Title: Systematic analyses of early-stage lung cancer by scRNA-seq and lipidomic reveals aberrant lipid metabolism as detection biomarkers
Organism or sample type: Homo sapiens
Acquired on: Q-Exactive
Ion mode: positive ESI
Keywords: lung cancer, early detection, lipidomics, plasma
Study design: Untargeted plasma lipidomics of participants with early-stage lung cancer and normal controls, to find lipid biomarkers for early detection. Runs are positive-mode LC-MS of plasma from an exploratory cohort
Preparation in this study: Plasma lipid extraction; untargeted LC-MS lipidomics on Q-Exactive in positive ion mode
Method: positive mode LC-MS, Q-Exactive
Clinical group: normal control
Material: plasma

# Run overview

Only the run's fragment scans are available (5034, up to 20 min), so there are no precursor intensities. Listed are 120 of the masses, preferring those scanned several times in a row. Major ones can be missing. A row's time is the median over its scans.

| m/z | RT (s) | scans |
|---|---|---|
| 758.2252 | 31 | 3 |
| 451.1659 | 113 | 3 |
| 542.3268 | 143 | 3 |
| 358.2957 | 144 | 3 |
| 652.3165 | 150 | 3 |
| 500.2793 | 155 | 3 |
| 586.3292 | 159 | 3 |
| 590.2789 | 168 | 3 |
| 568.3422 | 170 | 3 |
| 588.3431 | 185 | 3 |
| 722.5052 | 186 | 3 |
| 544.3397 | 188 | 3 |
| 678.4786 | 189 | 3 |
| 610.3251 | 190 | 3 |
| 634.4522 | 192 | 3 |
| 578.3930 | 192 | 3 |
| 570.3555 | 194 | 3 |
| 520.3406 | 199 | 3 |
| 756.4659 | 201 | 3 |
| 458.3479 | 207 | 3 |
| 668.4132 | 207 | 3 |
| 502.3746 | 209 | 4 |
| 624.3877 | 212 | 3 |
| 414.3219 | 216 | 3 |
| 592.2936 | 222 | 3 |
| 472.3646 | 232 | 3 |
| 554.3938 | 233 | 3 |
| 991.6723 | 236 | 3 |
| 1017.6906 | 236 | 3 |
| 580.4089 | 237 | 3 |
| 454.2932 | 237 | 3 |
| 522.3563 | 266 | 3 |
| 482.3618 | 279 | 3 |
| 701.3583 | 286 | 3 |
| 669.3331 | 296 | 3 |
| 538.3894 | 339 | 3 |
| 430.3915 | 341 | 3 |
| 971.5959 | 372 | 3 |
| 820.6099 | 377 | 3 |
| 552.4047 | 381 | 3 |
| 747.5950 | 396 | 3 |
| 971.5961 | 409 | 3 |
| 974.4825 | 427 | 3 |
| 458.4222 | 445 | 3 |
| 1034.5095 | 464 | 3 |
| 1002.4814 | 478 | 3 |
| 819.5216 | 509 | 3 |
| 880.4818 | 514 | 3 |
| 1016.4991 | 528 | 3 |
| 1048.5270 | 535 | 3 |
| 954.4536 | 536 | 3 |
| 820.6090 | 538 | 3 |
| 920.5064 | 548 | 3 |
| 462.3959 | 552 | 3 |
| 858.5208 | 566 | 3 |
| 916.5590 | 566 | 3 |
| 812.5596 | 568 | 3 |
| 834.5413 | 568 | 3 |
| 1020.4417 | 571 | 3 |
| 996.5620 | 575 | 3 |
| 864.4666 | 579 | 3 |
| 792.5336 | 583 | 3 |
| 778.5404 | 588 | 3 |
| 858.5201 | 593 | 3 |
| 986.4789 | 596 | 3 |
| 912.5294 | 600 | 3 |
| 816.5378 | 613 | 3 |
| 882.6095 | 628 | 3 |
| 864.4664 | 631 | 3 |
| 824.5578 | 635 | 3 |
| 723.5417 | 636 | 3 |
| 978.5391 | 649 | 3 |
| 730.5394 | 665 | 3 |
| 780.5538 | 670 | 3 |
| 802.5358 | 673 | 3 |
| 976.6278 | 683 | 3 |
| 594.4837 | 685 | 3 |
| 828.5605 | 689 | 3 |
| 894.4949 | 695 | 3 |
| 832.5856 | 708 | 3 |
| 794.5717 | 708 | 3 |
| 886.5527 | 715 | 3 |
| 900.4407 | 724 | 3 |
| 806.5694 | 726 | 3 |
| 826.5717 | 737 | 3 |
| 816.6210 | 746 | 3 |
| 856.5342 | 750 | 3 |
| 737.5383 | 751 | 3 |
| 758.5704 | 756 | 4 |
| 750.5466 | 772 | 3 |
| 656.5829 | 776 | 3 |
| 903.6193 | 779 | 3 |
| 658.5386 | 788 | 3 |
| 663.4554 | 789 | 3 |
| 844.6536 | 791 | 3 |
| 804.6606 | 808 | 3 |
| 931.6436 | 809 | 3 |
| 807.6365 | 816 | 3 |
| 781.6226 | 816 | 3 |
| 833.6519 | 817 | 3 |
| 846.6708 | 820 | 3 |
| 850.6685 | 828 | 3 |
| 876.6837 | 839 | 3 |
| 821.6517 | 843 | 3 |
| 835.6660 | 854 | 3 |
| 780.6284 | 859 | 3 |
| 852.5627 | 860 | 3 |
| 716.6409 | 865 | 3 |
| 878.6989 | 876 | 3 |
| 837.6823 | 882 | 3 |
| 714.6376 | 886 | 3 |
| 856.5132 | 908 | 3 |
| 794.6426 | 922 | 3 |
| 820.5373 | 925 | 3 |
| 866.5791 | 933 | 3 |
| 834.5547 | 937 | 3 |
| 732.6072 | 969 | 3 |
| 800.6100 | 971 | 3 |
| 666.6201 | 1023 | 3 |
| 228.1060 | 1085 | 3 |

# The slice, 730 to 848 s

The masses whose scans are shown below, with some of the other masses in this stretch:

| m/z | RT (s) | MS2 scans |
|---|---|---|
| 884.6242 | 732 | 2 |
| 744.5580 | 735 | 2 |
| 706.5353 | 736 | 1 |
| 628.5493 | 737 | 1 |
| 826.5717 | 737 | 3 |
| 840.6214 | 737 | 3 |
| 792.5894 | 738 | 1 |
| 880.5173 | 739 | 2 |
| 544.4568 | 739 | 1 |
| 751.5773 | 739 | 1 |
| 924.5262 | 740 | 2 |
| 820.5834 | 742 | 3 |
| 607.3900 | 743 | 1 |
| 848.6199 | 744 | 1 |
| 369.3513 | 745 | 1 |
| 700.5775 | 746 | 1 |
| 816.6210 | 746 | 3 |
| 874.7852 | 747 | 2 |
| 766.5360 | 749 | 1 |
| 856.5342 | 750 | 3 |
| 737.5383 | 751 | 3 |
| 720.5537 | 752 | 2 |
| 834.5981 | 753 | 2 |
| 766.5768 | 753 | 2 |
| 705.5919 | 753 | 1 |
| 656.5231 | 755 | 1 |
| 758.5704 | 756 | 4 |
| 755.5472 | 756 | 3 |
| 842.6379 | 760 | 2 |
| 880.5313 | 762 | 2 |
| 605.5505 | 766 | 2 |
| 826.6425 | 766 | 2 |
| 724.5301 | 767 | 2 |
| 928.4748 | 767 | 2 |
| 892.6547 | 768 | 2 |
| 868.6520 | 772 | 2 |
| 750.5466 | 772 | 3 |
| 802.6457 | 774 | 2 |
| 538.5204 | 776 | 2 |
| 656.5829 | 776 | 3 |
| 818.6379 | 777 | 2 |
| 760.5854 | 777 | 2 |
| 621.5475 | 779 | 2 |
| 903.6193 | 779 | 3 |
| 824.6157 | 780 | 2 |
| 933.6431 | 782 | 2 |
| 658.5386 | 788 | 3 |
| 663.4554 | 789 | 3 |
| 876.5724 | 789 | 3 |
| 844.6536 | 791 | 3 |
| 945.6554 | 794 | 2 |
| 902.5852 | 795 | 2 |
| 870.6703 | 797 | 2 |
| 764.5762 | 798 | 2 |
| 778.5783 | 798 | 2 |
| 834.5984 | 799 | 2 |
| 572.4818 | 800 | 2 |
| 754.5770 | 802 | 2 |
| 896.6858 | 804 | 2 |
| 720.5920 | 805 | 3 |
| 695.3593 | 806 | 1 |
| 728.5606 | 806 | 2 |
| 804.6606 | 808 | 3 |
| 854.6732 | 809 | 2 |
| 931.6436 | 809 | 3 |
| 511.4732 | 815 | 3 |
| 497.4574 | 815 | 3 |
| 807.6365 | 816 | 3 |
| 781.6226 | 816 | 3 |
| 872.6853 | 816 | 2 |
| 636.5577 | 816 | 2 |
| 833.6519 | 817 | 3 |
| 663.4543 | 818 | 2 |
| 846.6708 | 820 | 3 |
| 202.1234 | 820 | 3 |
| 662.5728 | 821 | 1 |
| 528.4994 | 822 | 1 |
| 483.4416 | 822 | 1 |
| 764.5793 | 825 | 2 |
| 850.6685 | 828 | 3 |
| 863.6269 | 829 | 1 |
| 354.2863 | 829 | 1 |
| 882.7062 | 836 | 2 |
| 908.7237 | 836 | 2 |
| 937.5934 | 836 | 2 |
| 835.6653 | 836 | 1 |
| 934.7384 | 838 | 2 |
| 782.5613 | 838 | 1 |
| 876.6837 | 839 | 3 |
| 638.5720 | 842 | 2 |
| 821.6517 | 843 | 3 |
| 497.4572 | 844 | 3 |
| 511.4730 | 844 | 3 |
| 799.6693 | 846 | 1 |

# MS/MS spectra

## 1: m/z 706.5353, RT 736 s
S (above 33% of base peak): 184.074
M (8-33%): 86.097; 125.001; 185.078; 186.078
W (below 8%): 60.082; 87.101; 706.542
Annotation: Level 3: PC 30:0 | C38H76NO8P | [M+H]+.
Annotated peaks:
  86.097 = C5H12N+
  125.001 = C2H6O4P+
  706.542 = C38H77NO8P+ precursor

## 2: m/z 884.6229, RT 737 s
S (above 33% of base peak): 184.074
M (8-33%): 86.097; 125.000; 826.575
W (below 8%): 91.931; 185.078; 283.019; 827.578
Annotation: PC 44:9, C52H86NO8P, [M+H]+; phosphatidylcholine by its class-specific fragments.
Annotated peaks:
  86.097 = C5H12N+
  125.000 = C2H6O4P+
  826.575 = C49H81NO7P+ (loss of C3H6O)

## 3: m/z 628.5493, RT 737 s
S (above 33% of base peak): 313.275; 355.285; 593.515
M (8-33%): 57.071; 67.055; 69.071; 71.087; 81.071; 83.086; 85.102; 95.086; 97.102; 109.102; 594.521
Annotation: Best ion formula, uncertain: C37H74NO6+.
Annotated peaks:
  57.071 = C4H9+
  67.055 = C5H7+
  69.071 = C5H9+
  71.087 = C5H11+
  81.071 = C6H9+
  83.086 = C6H11+
  85.102 = C6H13+
  95.086 = C7H11+
  97.102 = C7H13+
  109.102 = C8H13+
  313.275 = C19H37O3+
  355.285 = C21H39O4+
  593.515 = C37H69O5+ (loss of H2O + NH3)

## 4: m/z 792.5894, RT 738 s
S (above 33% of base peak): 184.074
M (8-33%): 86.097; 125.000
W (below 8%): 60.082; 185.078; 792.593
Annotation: Level 3: PC O-38:6 | C46H82NO7P | [M+H]+.
Annotated peaks:
  86.097 = C5H12N+
  125.000 = C2H6O4P+
  792.593 = C46H83NO7P+ precursor

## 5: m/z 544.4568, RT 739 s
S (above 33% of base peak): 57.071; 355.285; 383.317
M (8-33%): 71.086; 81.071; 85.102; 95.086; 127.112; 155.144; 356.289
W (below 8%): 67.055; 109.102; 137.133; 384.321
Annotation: Likely formula C31H58O6 ([M+NH4]+, ion C31H62NO6+). Class: Glycerolipids.
Annotated peaks:
  57.071 = C4H9+
  67.055 = C5H7+
  71.086 = C5H11+
  81.071 = C6H9+
  85.102 = C6H13+
  95.086 = C7H11+
  109.102 = C8H13+
  127.112 = C8H15O+
  137.133 = C10H17+
  155.144 = C10H19O+
  355.285 = C21H39O4+
  383.317 = C23H43O4+

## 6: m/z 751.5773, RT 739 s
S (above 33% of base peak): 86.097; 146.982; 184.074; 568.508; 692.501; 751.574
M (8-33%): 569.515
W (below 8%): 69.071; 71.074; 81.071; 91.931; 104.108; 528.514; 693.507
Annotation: Likely formula C41H81N2O6P ([M+Na]+, ion C41H81N2NaO6P+). Class: Sphingolipids.
Annotated peaks:
  69.071 = C5H9+
  81.071 = C6H9+
  86.097 = C5H12N+
  104.108 = C5H14NO+
  692.501 = C38H72NNaO6P+ (loss of C3H9N)
  751.574 = C41H81N2NaO6P+ precursor

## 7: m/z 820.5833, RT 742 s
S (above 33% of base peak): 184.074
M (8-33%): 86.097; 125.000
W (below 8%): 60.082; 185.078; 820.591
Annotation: Composition C47H83NO8P+; not identified further.
Annotated peaks:
  86.097 = C5H12N+
  125.000 = C2H6O4P+
  820.591 = C47H83NO8P+ precursor

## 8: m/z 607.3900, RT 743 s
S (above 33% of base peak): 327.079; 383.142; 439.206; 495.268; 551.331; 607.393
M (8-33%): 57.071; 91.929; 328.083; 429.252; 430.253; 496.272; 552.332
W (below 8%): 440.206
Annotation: Likely formula C38H55O4P ([M+H]+, ion C38H56O4P+). Class: Organic phosphoric acids and derivatives.
Candidates for C38H55O4P [M+H]+, with the chance of each:
  CC(C)(C)c1ccc(OP(=O)(Oc2ccc(C(C)(C)C)cc2C(C)(C)C)Oc2ccc(C(C)(C)C)cc2C(C)(C)C)cc1 (in silico), p=0.15
  (2-tert-butylphenyl) bis(2,4-ditert-butylphenyl) phosphate, CC(C)(C)c1ccc(OP(=O)(Oc2ccccc2C(C)(C)C)Oc2ccc(C(C)(C)C)cc2C(C)(C)C)c(C(C)(C)C)c1, p=0.14
  not listed, p=0.71
Annotated peaks:
  57.071 = C4H9+
  327.079 = C18H16O4P+
  383.142 = C22H24O4P+
  439.206 = C26H32O4P+
  495.268 = C30H40O4P+
  551.331 = C34H48O4P+ (loss of C4H8)
  607.393 = C38H56O4P+ precursor

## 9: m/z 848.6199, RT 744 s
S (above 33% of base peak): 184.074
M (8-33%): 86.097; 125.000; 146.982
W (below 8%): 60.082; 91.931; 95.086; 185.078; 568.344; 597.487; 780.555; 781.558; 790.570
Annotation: Likely formula C49H86NO8P ([M+H]+, ion C49H87NO8P+). Class: Glycerophospholipids.
Annotated peaks:
  86.097 = C5H12N+
  125.000 = C2H6O4P+
  568.344 = C30H51NO7P+
  780.555 = C44H79NO8P+ (loss of C5H8)

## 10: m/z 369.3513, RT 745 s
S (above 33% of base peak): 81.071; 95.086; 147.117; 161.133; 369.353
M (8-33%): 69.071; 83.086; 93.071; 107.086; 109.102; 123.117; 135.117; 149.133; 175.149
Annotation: Composition C27H45+; not identified further. Class: Steroids and steroid derivatives.
Annotated peaks:
  69.071 = C5H9+
  81.071 = C6H9+
  83.086 = C6H11+
  93.071 = C7H9+
  95.086 = C7H11+
  107.086 = C8H11+
  109.102 = C8H13+
  123.117 = C9H15+
  135.117 = C10H15+
  147.117 = C11H15+
  149.133 = C11H17+
  161.133 = C12H17+
  175.149 = C13H19+
  369.353 = C27H45+ precursor

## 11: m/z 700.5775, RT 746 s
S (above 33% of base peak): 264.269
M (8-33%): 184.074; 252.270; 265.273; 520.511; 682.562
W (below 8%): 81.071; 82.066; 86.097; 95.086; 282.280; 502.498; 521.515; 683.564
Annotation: [M+H]+ of HexCer 18:1;O2/16:0, C40H77NO8 (rule-based lipid annotation).
Annotated peaks:
  82.066 = C5H8N+
  252.270 = C17H34N+
  264.269 = C18H34N+
  282.280 = C18H36NO+
  502.498 = C34H64NO+
  520.511 = C34H66NO2+
  682.562 = C40H76NO7+ (loss of H2O)

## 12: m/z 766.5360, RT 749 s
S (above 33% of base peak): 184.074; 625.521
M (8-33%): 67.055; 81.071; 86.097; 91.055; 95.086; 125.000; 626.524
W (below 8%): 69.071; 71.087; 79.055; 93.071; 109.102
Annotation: Composition C43H77NO8P+; not identified further. Class: Glycerophospholipids.
Annotated peaks:
  67.055 = C5H7+
  69.071 = C5H9+
  71.087 = C5H11+
  79.055 = C6H7+
  81.071 = C6H9+
  86.097 = C5H12N+
  91.055 = C7H7+
  93.071 = C7H9+
  95.086 = C7H11+
  109.102 = C8H13+
  125.000 = C2H6O4P+

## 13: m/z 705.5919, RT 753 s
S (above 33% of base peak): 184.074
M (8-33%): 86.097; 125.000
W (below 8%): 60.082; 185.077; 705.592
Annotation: Level 3: SM 34:0;O2 | C39H81N2O6P | [M+H]+.
Annotated peaks:
  86.097 = C5H12N+
  705.592 = C39H82N2O6P+ precursor

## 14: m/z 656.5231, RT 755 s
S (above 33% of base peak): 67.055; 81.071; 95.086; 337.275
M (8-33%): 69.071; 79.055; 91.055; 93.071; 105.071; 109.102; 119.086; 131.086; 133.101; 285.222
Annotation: Lipid: DG 18:2_20:5 (C41H66O5, [M+NH4]+).
Annotated peaks:
  67.055 = C5H7+
  69.071 = C5H9+
  79.055 = C6H7+
  81.071 = C6H9+
  91.055 = C7H7+
  93.071 = C7H9+
  95.086 = C7H11+
  105.071 = C8H9+
  109.102 = C8H13+
  119.086 = C9H11+
  131.086 = C10H11+
  133.101 = C10H13+
  285.222 = C20H29O+
  337.275 = C21H37O3+

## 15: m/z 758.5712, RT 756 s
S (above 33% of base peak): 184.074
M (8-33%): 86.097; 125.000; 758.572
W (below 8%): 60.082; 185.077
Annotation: Lipid: PC 34:2 (C42H80NO8P, [M+H]+).
Annotated peaks:
  86.097 = C5H12N+
  125.000 = C2H6O4P+
  758.572 = C42H81NO8P+ precursor

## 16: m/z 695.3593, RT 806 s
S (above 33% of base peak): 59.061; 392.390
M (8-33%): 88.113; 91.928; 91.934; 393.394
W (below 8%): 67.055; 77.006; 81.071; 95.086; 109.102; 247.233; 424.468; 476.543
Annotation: Small ions: 109.102 C8H13+, 95.086 C7H11+, 88.113 C5H14N+, 81.071 C6H9+, 67.055 C5H7+, 59.061 C2H7N2+. No confident formula. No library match.

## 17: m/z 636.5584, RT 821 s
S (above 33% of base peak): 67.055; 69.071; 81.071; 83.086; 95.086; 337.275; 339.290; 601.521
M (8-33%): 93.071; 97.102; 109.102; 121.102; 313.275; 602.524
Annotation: Lipid: DG 18:1_18:2 (C39H70O5, [M+NH4]+).
Annotated peaks:
  67.055 = C5H7+
  69.071 = C5H9+
  81.071 = C6H9+
  83.086 = C6H11+
  93.071 = C7H9+
  95.086 = C7H11+
  97.102 = C7H13+
  109.102 = C8H13+
  121.102 = C9H13+
  313.275 = C19H37O3+
  337.275 = C21H37O3+
  339.290 = C21H39O3+
  601.521 = C39H69O4+ (loss of H2O + NH3)

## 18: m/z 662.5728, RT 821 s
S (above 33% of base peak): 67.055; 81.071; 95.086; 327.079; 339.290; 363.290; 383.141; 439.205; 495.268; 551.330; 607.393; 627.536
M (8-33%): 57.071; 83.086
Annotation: diacylglycerol; DG 18:1_20:3; C41H72O5; [M+NH4]+.
Annotated peaks:
  57.071 = C4H9+
  67.055 = C5H7+
  81.071 = C6H9+
  83.086 = C6H11+
  95.086 = C7H11+
  339.290 = C21H39O3+
  363.290 = C23H39O3+
  627.536 = C41H71O4+ (loss of H2O + NH3)

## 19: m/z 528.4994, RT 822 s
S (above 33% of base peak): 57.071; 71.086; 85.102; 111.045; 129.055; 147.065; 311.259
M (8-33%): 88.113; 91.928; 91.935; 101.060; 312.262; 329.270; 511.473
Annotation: Composition C32H66NO4+; not identified further. Class: Fatty Acyls.
Annotated peaks:
  57.071 = C4H9+
  71.086 = C5H11+
  85.102 = C6H13+
  101.060 = C5H9O2+
  111.045 = C6H7O2+
  129.055 = C6H9O3+
  147.065 = C6H11O4+
  329.270 = C19H37O4+
  511.473 = C32H63O4+ (loss of NH3)

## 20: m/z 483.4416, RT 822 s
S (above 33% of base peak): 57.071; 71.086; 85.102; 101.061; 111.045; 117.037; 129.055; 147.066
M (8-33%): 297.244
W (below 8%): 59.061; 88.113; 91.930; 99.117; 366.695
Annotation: Likely formula C30H58O4 ([M+H]+, ion C30H59O4+). Class: Fatty Acyls.
Candidates for C30H58O4 [M+H]+, with the chance of each:
  bis(10-methylundecyl) hexanedioate, CC(C)CCCCCCCCCOC(=O)CCCCC(=O)OCCCCCCCCCC(C)C, p=0.24
  didodecyl hexanedioate, CCCCCCCCCCCCOC(=O)CCCCC(=O)OCCCCCCCCCCCC, p=0.09
  bis(2-ethyldecyl) hexanedioate, CCCCCCCCC(CC)COC(=O)CCCCC(=O)OCC(CC)CCCCCCCC, p=0.05
  bis(2-butyloctyl) hexanedioate, CCCCCCC(CCCC)COC(=O)CCCCC(=O)OCC(CCCC)CCCCCC, p=0.04
  not listed, p=0.58
Annotated peaks:
  57.071 = C4H9+
  71.086 = C5H11+
  85.102 = C6H13+
  99.117 = C7H15+
  101.061 = C5H9O2+
  111.045 = C6H7O2+
  129.055 = C6H9O3+
  147.066 = C6H11O4+
  297.244 = C18H33O3+

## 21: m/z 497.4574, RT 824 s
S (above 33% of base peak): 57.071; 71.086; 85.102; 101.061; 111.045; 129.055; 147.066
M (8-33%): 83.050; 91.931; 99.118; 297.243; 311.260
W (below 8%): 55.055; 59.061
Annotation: Composition C31H61O4+; not identified further. Class: Fatty Acyls.
Annotated peaks:
  55.055 = C4H7+
  57.071 = C4H9+
  71.086 = C5H11+
  83.050 = C5H7O+
  85.102 = C6H13+
  99.118 = C7H15+
  101.061 = C5H9O2+
  111.045 = C6H7O2+
  129.055 = C6H9O3+
  147.066 = C6H11O4+
  297.243 = C18H33O3+
  311.260 = C19H35O3+

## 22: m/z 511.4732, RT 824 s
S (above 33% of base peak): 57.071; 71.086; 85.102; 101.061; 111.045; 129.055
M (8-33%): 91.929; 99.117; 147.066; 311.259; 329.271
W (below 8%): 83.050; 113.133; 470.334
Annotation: Composition C32H63O4+; not identified further. Class: Fatty Acyls.
Annotated peaks:
  57.071 = C4H9+
  71.086 = C5H11+
  83.050 = C5H7O+
  85.102 = C6H13+
  99.117 = C7H15+
  101.061 = C5H9O2+
  111.045 = C6H7O2+
  113.133 = C8H17+
  129.055 = C6H9O3+
  147.066 = C6H11O4+
  311.259 = C19H35O3+
  329.271 = C19H37O4+

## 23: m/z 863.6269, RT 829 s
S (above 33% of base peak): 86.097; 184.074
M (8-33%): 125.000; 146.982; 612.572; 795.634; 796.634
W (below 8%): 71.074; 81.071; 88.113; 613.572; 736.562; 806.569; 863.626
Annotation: Small ions: 88.113 C5H14N+, 86.097 C5H12N+. No confident formula. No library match.

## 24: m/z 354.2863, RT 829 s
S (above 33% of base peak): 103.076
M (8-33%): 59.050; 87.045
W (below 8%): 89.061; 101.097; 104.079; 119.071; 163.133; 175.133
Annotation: Likely formula C17H36O6 ([M+NH4]+, ion C17H40NO6+). Class: Organooxygen compounds.
Candidates for C17H36O6 [M+NH4]+, with the chance of each:
  CCCCOCCOCCOCOCCOCCOCCCC, p=0.42
  not listed, p=0.58
Annotated peaks:
  59.050 = C3H7O+
  87.045 = C4H7O2+
  103.076 = C5H11O2+
  175.133 = C9H19O3+

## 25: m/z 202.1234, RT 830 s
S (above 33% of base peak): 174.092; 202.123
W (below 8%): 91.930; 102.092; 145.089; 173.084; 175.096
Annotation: Composition C13H16NO+; not identified further.
Annotated peaks:
  174.092 = C11H12NO+ (loss of C2H4)
  202.123 = C13H16NO+ precursor

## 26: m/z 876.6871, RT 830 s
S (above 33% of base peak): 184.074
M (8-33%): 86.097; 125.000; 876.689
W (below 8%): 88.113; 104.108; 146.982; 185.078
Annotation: [M+H]+ of PC O-44:6, C52H94NO7P.
Annotated peaks:
  86.097 = C5H12N+
  125.000 = C2H6O4P+
  876.689 = C52H95NO7P+ precursor

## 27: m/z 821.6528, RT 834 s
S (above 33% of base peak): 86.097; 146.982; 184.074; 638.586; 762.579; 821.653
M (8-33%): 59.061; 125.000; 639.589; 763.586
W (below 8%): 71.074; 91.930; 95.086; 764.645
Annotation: Composition C46H91N2NaO6P+; not identified further. Class: Sphingolipids.
Annotated peaks:
  59.061 = C2H7N2+
  86.097 = C5H12N+
  95.086 = C7H11+
  762.579 = C43H82NNaO6P+ (loss of C3H9N)
  821.653 = C46H91N2NaO6P+ precursor

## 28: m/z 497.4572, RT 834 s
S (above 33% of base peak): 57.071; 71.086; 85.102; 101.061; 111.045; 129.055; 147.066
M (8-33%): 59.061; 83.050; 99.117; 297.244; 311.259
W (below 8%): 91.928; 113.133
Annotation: Composition C31H61O4+; not identified further. Class: Fatty Acyls.
Annotated peaks:
  57.071 = C4H9+
  71.086 = C5H11+
  83.050 = C5H7O+
  85.102 = C6H13+
  99.117 = C7H15+
  101.061 = C5H9O2+
  111.045 = C6H7O2+
  113.133 = C8H17+
  129.055 = C6H9O3+
  147.066 = C6H11O4+
  297.244 = C18H33O3+
  311.259 = C19H35O3+

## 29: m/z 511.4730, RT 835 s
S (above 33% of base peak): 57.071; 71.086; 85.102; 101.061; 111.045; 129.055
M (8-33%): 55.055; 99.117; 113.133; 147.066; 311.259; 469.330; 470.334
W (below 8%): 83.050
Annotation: Composition C32H63O4+; not identified further.
Annotated peaks:
  55.055 = C4H7+
  57.071 = C4H9+
  71.086 = C5H11+
  83.050 = C5H7O+
  85.102 = C6H13+
  99.117 = C7H15+
  101.061 = C5H9O2+
  111.045 = C6H7O2+
  113.133 = C8H17+
  129.055 = C6H9O3+
  147.066 = C6H11O4+
  311.259 = C19H35O3+

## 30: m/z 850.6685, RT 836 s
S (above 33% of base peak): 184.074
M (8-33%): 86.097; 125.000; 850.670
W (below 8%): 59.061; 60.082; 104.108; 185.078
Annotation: Lipid: PC O-42:5 (C50H92NO7P, [M+H]+). Sum composition; the individual chains are not resolved.
Annotated peaks:
  86.097 = C5H12N+
  125.000 = C2H6O4P+
  850.670 = C50H93NO7P+ precursor

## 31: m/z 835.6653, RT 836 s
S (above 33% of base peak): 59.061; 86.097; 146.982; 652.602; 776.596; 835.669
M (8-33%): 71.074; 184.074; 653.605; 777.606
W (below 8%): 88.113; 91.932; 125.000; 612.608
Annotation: Composition C47H93N2NaO6P+; not identified further.
Annotated peaks:
  59.061 = C2H7N2+
  86.097 = C5H12N+
  88.113 = C5H14N+
  776.596 = C44H84NNaO6P+ (loss of C3H9N)
  835.669 = C47H93N2NaO6P+ precursor

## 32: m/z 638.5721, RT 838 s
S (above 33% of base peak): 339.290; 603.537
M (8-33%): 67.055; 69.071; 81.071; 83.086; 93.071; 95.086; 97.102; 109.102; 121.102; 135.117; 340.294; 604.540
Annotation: diacylglycerol; DG 18:1_18:1; C39H72O5; [M+NH4]+.
Annotated peaks:
  67.055 = C5H7+
  69.071 = C5H9+
  81.071 = C6H9+
  83.086 = C6H11+
  93.071 = C7H9+
  95.086 = C7H11+
  97.102 = C7H13+
  109.102 = C8H13+
  121.102 = C9H13+
  135.117 = C10H15+
  339.290 = C21H39O3+
  603.537 = C39H71O4+ (loss of H2O + NH3)

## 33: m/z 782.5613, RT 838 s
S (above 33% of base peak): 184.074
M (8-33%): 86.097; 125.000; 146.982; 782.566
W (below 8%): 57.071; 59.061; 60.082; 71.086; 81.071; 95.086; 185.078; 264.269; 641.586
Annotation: Composition C42H82NNaO8P+; not identified further.
Annotated peaks:
  71.086 = C5H11+
  81.071 = C6H9+
  86.097 = C5H12N+
  95.086 = C7H11+
  146.982 = C2H5NaO4P+
  782.566 = C42H82NNaO8P+ precursor

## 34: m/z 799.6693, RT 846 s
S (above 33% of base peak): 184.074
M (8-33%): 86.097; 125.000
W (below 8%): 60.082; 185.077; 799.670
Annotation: SM 41:2;O2, C46H91N2O6P, [M+H]+; sphingomyelin by its class-specific fragments.
Annotated peaks:
  86.097 = C5H12N+
  125.000 = C2H6O4P+
  799.670 = C46H92N2O6P+ precursor

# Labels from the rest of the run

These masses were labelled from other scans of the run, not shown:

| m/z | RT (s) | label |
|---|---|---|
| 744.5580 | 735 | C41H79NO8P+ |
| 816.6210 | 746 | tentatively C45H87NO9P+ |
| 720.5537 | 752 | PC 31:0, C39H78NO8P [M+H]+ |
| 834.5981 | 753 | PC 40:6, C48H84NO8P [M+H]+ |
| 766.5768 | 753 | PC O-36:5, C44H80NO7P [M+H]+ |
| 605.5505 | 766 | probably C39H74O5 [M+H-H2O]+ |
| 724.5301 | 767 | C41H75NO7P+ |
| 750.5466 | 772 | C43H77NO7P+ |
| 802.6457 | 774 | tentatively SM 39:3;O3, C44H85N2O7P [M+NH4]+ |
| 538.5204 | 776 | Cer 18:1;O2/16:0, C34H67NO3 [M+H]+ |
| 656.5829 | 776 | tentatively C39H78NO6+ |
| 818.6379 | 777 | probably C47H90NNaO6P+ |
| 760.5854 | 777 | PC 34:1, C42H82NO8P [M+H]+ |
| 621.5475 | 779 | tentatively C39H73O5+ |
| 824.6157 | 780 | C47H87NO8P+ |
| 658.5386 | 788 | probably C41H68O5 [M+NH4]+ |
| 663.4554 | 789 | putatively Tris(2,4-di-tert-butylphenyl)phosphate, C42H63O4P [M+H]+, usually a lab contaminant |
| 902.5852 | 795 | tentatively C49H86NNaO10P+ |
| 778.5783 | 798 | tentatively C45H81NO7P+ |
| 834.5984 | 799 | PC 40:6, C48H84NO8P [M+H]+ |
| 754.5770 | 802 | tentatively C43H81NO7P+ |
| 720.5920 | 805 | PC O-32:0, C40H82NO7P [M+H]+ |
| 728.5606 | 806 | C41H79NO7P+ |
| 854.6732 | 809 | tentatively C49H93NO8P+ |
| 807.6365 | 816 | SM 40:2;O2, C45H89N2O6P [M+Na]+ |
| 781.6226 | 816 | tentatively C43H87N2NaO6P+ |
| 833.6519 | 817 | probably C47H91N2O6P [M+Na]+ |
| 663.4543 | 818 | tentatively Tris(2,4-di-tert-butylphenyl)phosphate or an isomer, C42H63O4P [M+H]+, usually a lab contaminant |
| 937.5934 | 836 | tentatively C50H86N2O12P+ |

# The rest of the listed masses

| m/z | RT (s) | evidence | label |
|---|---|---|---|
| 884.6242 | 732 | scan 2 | PC 44:9, C52H86NO8P [M+H]+ |
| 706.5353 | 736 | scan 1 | PC 30:0, C38H76NO8P [M+H]+ |
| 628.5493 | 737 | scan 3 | tentatively C37H74NO6+ |
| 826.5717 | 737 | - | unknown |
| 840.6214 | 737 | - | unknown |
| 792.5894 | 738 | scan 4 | PC O-38:6, C46H82NO7P [M+H]+ |
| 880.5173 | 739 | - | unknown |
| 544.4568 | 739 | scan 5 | probably C31H58O6 [M+NH4]+ |
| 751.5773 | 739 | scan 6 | probably C41H81N2O6P [M+Na]+ |
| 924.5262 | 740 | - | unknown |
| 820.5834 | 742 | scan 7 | C47H83NO8P+ |
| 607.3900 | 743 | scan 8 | probably C38H55O4P [M+H]+ |
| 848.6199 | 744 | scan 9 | probably C49H86NO8P [M+H]+ |
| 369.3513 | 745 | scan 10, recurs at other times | C27H45+ (perhaps background, or a peak's tail) |
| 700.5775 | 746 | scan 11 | HexCer 18:1;O2/16:0, C40H77NO8 [M+H]+ |
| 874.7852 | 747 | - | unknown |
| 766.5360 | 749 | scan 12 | C43H77NO8P+ |
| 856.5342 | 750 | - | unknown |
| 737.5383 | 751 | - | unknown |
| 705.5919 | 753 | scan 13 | SM 34:0;O2, C39H81N2O6P [M+H]+ |
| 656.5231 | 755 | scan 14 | DG 18:2_20:5, C41H66O5 [M+NH4]+ |
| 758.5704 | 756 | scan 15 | PC 34:2, C42H80NO8P [M+H]+ |
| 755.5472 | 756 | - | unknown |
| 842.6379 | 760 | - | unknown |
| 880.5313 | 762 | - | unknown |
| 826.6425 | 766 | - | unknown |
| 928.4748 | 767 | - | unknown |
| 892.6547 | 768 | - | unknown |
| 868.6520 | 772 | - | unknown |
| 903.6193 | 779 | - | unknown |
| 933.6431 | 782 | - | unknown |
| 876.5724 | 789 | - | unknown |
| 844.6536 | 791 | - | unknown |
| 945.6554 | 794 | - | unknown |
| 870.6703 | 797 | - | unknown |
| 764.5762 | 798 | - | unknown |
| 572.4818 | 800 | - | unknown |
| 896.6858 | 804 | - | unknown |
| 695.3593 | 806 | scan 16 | unknown |
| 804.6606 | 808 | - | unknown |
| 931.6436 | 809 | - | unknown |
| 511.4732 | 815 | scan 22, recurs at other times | C32H63O4+ (perhaps background, or a peak's tail) |
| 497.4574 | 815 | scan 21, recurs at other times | C31H61O4+ (perhaps background, or a peak's tail) |
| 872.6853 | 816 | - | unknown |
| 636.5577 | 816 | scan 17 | DG 18:1_18:2, C39H70O5 [M+NH4]+ |
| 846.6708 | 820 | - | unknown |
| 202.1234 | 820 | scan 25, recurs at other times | C13H16NO+ (perhaps background, or a peak's tail) |
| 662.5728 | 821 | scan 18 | DG 18:1_20:3, C41H72O5 [M+NH4]+ |
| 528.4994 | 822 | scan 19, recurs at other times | C32H66NO4+ (perhaps background, or a peak's tail) |
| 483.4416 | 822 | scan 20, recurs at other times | probably C30H58O4 [M+H]+ (perhaps background, or a peak's tail) |
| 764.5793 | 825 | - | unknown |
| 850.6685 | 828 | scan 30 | PC O-42:5, C50H92NO7P [M+H]+ |
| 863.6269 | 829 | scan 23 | unknown |
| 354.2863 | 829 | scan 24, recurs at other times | probably C17H36O6 [M+NH4]+ (perhaps background, or a peak's tail) |
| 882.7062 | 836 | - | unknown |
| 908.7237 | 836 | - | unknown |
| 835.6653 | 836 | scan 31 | C47H93N2NaO6P+ |
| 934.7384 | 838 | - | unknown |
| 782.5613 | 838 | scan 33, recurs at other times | C42H82NNaO8P+ (perhaps background, or a peak's tail) |
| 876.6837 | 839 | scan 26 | PC O-44:6, C52H94NO7P [M+H]+ |
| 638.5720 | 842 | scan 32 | DG 18:1_18:1, C39H72O5 [M+NH4]+ |
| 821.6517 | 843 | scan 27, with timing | probably [M+Na]+ of the molecule that gives 799.6693 (SM 41:2;O2) |
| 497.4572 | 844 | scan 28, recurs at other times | C31H61O4+ (perhaps background, or a peak's tail) |
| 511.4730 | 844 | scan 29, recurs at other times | C32H63O4+ (perhaps background, or a peak's tail) |
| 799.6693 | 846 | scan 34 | SM 41:2;O2, C46H91N2O6P [M+H]+ |

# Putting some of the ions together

- At 846 s, 2 masses probably come from one molecule, SM 41:2;O2 (C46H91N2O6P): 799.6693 [M+H]+ and 821.6517 [M+Na]+.